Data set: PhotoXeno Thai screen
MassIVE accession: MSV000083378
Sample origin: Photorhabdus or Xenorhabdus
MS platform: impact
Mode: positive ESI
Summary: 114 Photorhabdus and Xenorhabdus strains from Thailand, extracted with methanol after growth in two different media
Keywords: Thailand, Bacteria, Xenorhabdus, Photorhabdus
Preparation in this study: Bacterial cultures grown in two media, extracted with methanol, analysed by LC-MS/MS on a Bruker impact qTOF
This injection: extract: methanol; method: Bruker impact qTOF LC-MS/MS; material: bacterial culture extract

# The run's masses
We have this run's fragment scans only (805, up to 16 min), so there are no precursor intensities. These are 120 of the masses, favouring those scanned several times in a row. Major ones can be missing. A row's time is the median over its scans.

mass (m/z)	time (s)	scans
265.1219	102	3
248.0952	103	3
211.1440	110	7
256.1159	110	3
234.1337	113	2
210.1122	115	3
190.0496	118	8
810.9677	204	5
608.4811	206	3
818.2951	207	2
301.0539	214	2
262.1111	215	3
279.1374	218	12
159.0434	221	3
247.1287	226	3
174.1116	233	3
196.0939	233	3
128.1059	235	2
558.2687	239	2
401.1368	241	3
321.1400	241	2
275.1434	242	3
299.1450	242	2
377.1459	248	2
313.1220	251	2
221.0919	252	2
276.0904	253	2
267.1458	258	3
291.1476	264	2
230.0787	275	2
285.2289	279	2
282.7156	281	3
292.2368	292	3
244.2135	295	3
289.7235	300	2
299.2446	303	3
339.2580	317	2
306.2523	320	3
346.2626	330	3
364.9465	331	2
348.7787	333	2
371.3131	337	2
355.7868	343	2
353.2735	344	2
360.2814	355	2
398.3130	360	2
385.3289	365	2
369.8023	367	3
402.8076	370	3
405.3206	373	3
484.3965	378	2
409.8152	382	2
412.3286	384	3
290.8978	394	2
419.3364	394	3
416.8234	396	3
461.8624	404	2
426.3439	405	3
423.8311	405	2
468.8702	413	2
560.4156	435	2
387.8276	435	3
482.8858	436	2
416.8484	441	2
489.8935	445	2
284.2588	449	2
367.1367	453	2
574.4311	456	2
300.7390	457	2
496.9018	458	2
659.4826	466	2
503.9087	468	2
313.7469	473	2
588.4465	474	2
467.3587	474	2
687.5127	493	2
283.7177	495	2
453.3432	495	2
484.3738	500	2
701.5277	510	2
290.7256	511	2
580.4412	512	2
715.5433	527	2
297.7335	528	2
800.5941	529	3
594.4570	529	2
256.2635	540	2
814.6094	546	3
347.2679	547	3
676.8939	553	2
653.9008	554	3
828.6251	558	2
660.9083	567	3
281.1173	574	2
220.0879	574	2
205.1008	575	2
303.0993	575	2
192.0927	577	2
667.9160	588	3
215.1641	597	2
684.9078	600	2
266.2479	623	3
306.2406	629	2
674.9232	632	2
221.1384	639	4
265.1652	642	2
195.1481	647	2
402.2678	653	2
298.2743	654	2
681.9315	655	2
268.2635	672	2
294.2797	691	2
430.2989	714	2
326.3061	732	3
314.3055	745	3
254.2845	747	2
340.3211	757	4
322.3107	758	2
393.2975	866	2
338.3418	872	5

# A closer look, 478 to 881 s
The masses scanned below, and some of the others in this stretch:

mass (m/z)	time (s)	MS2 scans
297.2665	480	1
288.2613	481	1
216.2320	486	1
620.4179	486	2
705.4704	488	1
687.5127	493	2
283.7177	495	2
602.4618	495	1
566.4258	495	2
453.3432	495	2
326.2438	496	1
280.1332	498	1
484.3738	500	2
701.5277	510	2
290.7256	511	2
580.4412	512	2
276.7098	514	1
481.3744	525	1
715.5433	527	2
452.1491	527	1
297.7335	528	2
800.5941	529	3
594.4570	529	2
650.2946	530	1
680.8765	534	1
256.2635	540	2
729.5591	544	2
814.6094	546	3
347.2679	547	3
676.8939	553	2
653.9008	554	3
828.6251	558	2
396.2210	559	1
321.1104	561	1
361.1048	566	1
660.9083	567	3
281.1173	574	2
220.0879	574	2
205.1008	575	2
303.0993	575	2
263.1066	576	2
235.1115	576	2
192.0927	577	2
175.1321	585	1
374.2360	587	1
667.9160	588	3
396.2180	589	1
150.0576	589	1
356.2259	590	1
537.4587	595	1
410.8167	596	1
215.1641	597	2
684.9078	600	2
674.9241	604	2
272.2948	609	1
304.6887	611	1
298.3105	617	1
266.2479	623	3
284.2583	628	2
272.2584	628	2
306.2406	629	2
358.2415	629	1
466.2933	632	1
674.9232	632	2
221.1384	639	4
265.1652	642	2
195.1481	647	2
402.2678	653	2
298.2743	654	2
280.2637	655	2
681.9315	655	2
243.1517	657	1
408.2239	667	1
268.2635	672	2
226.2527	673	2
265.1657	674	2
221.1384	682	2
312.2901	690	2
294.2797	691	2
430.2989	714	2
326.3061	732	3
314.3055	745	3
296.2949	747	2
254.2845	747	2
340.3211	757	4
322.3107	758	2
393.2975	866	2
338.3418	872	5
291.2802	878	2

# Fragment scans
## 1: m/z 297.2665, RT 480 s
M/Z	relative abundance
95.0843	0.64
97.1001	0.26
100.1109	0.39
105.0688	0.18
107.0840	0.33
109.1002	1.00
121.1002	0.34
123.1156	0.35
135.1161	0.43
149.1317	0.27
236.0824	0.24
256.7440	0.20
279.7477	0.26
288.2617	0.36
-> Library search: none. Formula: undetermined. Small ions: 100.1109 C6H14N+, 97.1001 C7H13+.

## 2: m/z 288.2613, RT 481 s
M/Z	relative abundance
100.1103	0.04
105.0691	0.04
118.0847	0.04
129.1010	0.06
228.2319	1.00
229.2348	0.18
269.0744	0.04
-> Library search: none. Candidate ion formulas, none certain: C15H34N3O2+, score 0.10.

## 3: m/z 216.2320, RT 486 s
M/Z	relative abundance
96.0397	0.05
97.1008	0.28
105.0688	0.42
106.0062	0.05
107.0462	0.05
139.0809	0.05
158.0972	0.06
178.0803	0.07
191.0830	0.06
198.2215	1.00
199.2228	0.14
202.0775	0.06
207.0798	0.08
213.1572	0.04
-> Ion formula probably C13H30NO+.
Peaks: 97.1008: C7H13+ | 198.2215: C13H28N+ loss of H2O

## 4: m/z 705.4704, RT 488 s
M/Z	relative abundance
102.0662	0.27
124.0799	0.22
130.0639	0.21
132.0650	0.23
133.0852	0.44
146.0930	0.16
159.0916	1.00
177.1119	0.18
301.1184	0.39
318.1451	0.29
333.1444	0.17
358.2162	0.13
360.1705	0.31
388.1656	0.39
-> Likely formula C37H64N6O5S ([M+H]+, ion C37H65N6O5S+). This scan alone may not settle the call.
Peaks: 102.0662: C3H8N3O+ | 130.0639: C9H8N+ | 132.0650: C5H10NO3+ | 159.0916: C10H11N2+

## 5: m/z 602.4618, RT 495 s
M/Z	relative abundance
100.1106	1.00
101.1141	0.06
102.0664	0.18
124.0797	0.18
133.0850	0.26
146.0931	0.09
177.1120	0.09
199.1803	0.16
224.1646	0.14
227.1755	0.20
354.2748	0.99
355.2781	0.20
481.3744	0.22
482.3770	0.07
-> Likely formula C34H59N5O4 ([M+H]+, ion C34H60N5O4+). Likely class: Carboxylic acids and derivatives.
Possible structures for C34H59N5O4 [M+H]+ (probability): 15% CC(C)CC(N)C(=O)NC(CC(C)C)C(=O)N(C)C(CC(C)C)C(=O)N(C)C(CC(C)C)C(=O)NCCc1ccccc1 | 85% none of these
Peaks: 100.1106: C6H14N+ | 102.0664: C3H8N3O+ | 199.1803: C11H23N2O+ | 224.1646: C13H22NO2+

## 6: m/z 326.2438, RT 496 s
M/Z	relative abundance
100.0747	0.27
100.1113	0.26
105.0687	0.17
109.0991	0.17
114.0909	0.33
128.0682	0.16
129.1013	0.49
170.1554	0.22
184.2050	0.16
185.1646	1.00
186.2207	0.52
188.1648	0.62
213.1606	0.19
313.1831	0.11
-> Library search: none. Formula: undetermined. Small ions: 100.1113 C6H14N+.

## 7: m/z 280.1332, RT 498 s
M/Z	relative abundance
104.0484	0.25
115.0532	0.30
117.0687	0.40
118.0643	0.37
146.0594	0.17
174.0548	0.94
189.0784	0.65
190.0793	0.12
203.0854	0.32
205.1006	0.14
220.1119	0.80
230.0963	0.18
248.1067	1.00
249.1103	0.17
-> Reads as calcium adduct ion (CaC14H24O3+).

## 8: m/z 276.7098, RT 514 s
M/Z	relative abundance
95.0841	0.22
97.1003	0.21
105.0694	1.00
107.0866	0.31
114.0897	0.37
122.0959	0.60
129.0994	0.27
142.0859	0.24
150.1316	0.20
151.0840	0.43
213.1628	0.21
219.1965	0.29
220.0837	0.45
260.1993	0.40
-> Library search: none. Formula: undetermined.

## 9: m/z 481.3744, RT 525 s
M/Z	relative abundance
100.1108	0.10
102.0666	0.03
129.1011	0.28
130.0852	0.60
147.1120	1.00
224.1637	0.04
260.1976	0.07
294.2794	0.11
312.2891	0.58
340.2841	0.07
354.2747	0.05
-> Ion formula probably C26H49N4O4+.
Peaks: 100.1108: C6H14N+ | 130.0852: C6H12NO2+ | 147.1120: C6H15N2O2+ | 294.2794: C19H36NO+ | 312.2891: C19H38NO2+ | 340.2841: C20H38NO3+

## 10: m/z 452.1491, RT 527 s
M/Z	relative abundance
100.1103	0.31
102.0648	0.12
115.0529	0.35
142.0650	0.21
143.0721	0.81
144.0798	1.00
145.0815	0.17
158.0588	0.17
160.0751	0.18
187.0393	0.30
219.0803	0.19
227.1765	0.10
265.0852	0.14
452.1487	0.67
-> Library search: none. Formula: undetermined. Small ions: 100.1103 C6H14N+.

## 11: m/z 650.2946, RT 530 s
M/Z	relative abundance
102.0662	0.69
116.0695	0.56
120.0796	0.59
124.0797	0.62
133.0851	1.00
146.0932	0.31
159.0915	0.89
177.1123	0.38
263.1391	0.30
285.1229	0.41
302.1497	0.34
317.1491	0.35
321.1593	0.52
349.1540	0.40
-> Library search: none. Formula: undetermined. Small ions: 116.0695 C5H10NO2+.

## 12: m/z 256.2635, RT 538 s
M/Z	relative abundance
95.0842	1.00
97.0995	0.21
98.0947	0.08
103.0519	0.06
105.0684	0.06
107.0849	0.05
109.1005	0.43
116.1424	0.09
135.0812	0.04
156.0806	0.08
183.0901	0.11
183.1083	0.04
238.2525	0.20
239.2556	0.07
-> Ion formula probably C16H34NO+.
Peaks: 95.0842: C7H11+ | 97.0995: C7H13+ | 98.0947: C6H12N+ | 107.0849: C8H11+ | 109.1005: C8H13+ | 116.1424: C7H18N+ | 238.2525: C16H32N+ loss of H2O

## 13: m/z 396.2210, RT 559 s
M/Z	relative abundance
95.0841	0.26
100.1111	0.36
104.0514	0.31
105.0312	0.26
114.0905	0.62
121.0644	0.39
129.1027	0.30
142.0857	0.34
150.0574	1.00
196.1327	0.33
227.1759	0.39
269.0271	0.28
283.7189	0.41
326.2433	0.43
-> Ion formula probably C21H34NO4S+. This scan alone may not settle the call.
Peaks: 95.0841: C7H11+ | 100.1111: C6H14N+ | 104.0514: C4H10NS+ | 105.0312: C7H5O+ | 114.0905: C6H12NO+ | 121.0644: C8H9O+ | 142.0857: C7H12NO2+ | 150.0574: C5H12NO2S+ | 196.1327: C11H18NO2+ | 227.1759: C17H23+

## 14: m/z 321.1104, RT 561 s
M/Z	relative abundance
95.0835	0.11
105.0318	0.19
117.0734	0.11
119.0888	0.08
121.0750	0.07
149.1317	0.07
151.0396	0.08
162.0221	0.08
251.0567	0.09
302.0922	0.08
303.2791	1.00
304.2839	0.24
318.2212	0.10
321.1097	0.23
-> Ion formula probably C20H17O4+. Another ion of the same compound would help confirm this. Some main peaks are unassigned, so the spectrum may be mixed.

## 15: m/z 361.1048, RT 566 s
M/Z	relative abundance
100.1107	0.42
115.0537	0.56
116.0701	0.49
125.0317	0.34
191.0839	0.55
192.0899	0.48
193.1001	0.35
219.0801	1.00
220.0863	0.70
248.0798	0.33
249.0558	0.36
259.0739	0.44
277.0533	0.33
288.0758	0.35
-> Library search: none. Formula: undetermined. Neutral losses: C2H8NO4P to 220.0863. Small ions: 116.0701 C5H10NO2+, 100.1107 C6H14N+.

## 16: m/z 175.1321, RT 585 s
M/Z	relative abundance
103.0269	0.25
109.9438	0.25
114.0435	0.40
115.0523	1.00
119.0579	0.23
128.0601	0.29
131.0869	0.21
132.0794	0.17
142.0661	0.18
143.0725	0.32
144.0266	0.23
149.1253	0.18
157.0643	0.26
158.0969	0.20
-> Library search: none. Formula: undetermined.

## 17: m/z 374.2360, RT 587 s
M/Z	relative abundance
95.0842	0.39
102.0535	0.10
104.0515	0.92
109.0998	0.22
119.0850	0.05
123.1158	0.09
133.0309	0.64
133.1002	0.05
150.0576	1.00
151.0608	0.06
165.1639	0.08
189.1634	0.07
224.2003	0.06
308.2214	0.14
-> Ion formula probably C19H36NO4S+.
Peaks: 95.0842: C7H11+ | 102.0535: C4H8NO2+ | 104.0515: C4H10NS+ | 109.0998: C8H13+ | 119.0850: C9H11+ | 123.1158: C9H15+ | 133.0309: C5H9O2S+ | 133.1002: C10H13+ | 150.0576: C5H12NO2S+ | 165.1639: C12H21+ | 189.1634: C14H21+ | 224.2003: C14H26NO+

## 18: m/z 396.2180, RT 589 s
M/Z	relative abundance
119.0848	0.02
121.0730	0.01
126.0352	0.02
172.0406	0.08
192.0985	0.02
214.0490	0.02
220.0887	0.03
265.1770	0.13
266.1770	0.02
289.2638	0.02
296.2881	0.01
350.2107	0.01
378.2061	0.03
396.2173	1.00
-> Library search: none. Candidate ion formulas, none certain: C21H34NO4S+, score 0.78. Assuming C21H34NO4S+: fragment formulas: 378.2061 C21H32NO3S+, 350.2107 C20H32NO2S+, 266.1770 C12H28NO3S+, 265.1770 C16H25O3+, 192.0985 C11H14NO2+, 172.0406 C7H10NO2S+, 126.0352 C6H8NS+, 119.0848 C9H11+. Neutral losses: H2O to 378.2061, CH2O2 to 350.2107.

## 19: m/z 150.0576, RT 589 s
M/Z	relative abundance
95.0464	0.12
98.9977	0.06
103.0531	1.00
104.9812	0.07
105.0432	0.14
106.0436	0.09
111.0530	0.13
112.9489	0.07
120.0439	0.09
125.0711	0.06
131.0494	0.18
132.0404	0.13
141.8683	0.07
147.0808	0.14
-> Ion formula probably C5H12NO2S+. Some main peaks are unassigned, so the spectrum may be mixed.

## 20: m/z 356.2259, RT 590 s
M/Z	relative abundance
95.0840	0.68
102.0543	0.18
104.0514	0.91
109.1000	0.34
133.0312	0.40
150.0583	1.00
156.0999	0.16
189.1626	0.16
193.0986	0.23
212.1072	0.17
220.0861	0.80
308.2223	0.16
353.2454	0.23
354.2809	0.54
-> Ion formula probably C19H34NO3S+.
Peaks: 95.0840: C7H11+ | 102.0543: C4H8NO2+ | 104.0514: C4H10NS+ | 109.1000: C8H13+ | 133.0312: C5H9O2S+ | 150.0583: C5H12NO2S+ | 156.0999: C8H14NO2+ | 189.1626: C14H21+ | 193.0986: C15H13+ | 212.1072: C11H18NOS+

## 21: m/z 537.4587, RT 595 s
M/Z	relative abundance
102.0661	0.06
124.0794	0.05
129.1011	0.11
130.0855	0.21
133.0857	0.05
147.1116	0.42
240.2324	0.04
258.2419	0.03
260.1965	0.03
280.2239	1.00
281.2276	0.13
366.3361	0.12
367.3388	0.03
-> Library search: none. Candidate ion formulas, none certain: C32H61N2O4+, score 0.34.

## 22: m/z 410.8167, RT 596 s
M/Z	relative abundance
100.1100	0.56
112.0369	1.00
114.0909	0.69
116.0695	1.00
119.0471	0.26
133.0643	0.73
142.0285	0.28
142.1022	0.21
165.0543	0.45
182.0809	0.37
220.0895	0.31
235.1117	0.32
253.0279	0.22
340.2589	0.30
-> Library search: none. Formula: undetermined. Small ions: 116.0695 C5H10NO2+, 100.1100 C6H14N+.

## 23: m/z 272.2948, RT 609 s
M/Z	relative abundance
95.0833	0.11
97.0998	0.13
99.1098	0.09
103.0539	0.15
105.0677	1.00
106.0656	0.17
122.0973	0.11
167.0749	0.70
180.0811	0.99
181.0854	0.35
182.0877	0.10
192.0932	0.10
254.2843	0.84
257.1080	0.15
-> Ion formula probably C17H38NO+. This scan alone may not settle the call. Some main peaks are unassigned, so the spectrum may be mixed.

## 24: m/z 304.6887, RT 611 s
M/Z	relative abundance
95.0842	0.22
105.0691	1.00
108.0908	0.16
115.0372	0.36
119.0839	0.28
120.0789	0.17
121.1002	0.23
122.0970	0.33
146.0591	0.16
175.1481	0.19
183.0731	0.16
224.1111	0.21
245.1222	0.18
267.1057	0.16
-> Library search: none. Formula: undetermined.

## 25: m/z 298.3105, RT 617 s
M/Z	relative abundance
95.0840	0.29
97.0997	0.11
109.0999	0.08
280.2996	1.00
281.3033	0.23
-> Ion formula probably C19H40NO+. This scan alone may not settle the call.
Peaks: 95.0840: C7H11+ | 97.0997: C7H13+ | 109.0999: C8H13+ | 280.2996: C19H38N+ loss of H2O

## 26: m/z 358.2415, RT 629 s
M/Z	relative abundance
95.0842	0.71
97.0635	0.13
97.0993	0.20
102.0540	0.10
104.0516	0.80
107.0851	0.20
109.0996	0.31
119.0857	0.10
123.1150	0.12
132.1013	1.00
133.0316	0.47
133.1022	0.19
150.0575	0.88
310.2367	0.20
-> Ion formula probably C19H36NO3S+.
Peaks: 95.0842: C7H11+ | 97.0635: C6H9O+ | 97.0993: C7H13+ | 102.0540: C4H8NO2+ | 104.0516: C4H10NS+ | 107.0851: C8H11+ | 109.0996: C8H13+ | 119.0857: C9H11+ | 123.1150: C9H15+ | 132.1013: C6H14NO2+ | 133.0316: C5H9O2S+ | 150.0575: C5H12NO2S+ | 310.2367: C18H32NO3+ loss of CH4S

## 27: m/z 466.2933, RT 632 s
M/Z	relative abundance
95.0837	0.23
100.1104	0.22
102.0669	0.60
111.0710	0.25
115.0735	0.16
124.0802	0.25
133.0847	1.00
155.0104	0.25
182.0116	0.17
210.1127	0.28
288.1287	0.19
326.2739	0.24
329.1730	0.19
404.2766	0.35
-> Tentatively the lipid LPE 17:1 (C22H44NO7P, [M+H]+). This scan alone may not settle the call.
Peaks: 95.0837: C7H11+ | 100.1104: C6H14N+ | 115.0735: C6H11O2+ | 133.0847: C6H13O3+ | 210.1127: C11H16NO3+ | 329.1730: C13H30O7P+

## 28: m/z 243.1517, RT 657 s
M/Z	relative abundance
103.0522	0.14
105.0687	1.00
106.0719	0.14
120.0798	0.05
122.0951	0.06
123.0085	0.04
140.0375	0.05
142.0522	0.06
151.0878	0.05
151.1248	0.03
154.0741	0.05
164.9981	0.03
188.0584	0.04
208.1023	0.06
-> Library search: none. Candidate ion formulas, none certain: C12H23N2OS+, score 0.10.

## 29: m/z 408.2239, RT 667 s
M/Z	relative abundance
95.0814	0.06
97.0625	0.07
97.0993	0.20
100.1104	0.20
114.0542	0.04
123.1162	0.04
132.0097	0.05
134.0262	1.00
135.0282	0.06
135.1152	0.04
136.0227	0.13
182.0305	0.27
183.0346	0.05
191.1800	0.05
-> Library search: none. Formula: undetermined. Small ions: 100.1104 C6H14N+, 97.0993 C7H13+.

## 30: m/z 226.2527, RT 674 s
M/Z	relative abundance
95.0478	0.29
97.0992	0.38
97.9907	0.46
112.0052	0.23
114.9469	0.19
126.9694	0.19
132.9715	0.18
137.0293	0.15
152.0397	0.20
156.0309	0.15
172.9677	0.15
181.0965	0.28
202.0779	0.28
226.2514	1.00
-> Ion formula probably C15H32N+. Possibly formed in the source. Some main peaks are unassigned, so the spectrum may be mixed.

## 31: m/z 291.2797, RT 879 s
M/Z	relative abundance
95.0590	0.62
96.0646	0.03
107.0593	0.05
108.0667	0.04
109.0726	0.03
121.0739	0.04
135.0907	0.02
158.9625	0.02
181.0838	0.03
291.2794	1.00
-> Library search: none. Candidate ion formulas, none certain: C19H35N2+, score 0.70. The first would be C19H34N2 as [M+H]+. Assuming C19H35N2+: peaks explained: 121.0739 C7H9N2+, 107.0593 C6H7N2+, 95.0590 C5H7N2+.

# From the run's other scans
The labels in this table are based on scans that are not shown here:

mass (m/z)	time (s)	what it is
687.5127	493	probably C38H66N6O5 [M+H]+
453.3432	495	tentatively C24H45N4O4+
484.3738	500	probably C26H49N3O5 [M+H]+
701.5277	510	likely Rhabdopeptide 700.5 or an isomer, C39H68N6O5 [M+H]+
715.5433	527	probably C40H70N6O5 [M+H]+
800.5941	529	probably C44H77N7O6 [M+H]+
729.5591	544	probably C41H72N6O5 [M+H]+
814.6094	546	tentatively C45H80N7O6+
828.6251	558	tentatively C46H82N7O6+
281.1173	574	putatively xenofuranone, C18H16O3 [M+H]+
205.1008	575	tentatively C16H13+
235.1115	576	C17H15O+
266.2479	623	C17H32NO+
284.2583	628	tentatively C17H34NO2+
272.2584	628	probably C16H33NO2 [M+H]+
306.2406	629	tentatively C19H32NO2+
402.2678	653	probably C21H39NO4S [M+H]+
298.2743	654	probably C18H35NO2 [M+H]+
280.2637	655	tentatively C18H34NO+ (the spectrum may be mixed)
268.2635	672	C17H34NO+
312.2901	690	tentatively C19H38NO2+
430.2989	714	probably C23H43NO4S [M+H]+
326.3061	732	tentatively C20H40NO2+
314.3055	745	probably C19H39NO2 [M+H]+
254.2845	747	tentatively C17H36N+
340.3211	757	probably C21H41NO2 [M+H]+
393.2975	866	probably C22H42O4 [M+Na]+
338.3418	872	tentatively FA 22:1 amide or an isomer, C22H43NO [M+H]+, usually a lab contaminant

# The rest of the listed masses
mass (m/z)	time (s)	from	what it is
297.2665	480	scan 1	unknown
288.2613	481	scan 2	unknown
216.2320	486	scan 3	tentatively C13H30NO+
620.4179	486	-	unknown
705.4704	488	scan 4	probably C37H64N6O5S [M+H]+
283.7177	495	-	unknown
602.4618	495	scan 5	probably C34H59N5O4 [M+H]+
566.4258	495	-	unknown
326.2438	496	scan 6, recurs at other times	unknown (perhaps background, or a peak's tail)
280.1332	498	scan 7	probably a calcium adduct ion
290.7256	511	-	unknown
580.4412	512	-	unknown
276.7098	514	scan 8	unknown
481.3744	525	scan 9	tentatively C26H49N4O4+
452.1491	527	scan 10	unknown
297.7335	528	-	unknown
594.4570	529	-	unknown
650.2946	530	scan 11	unknown
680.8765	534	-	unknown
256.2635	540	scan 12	tentatively C16H34NO+
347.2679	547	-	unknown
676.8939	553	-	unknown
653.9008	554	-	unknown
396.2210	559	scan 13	tentatively C21H34NO4S+
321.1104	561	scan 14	tentatively C20H17O4+ (the spectrum may be mixed)
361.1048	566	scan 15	unknown
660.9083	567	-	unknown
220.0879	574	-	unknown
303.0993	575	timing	probably [M+Na]+ of the molecule that gives 281.1173 (putatively xenofuranone)
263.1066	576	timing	probably [M+H-H2O]+ of the molecule that gives 281.1173 (putatively xenofuranone)
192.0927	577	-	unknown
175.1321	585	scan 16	unknown
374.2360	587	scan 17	tentatively C19H36NO4S+
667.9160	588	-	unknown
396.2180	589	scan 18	unknown
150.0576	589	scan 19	tentatively C5H12NO2S+ (the spectrum may be mixed)
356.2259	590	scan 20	tentatively C19H34NO3S+
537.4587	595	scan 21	unknown
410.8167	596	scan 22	unknown
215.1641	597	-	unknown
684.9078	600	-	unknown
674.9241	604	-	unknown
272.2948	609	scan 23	tentatively C17H38NO+ (the spectrum may be mixed)
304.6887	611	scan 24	unknown
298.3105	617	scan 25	tentatively C19H40NO+
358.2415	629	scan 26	tentatively C19H36NO3S+
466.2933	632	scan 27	tentatively LPE 17:1, C22H44NO7P [M+H]+
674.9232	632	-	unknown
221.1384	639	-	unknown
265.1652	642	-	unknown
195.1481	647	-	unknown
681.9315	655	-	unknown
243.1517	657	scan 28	unknown
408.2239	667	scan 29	unknown
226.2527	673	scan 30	tentatively C15H32N+ (the spectrum may be mixed)
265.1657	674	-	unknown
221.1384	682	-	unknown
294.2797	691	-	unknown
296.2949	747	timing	probably [M+H-H2O]+ of the molecule that gives 314.3055 (C19H39NO2)
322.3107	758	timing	probably [M+H-H2O]+ of the molecule that gives 340.3211 (C21H41NO2)
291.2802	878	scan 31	unknown

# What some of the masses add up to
- At 574 s, 3 masses probably come from one molecule, putatively xenofuranone (C18H16O3): 281.1173 [M+H]+, 303.0993 [M+Na]+ and 263.1066 [M+H-H2O]+.
- At 745 s, 2 masses probably come from one molecule, C19H39NO2: 314.3055 [M+H]+ and 296.2949 [M+H-H2O]+.
- At 757 s, 2 masses probably come from one molecule, C21H41NO2: 340.3211 [M+H]+ and 322.3107 [M+H-H2O]+.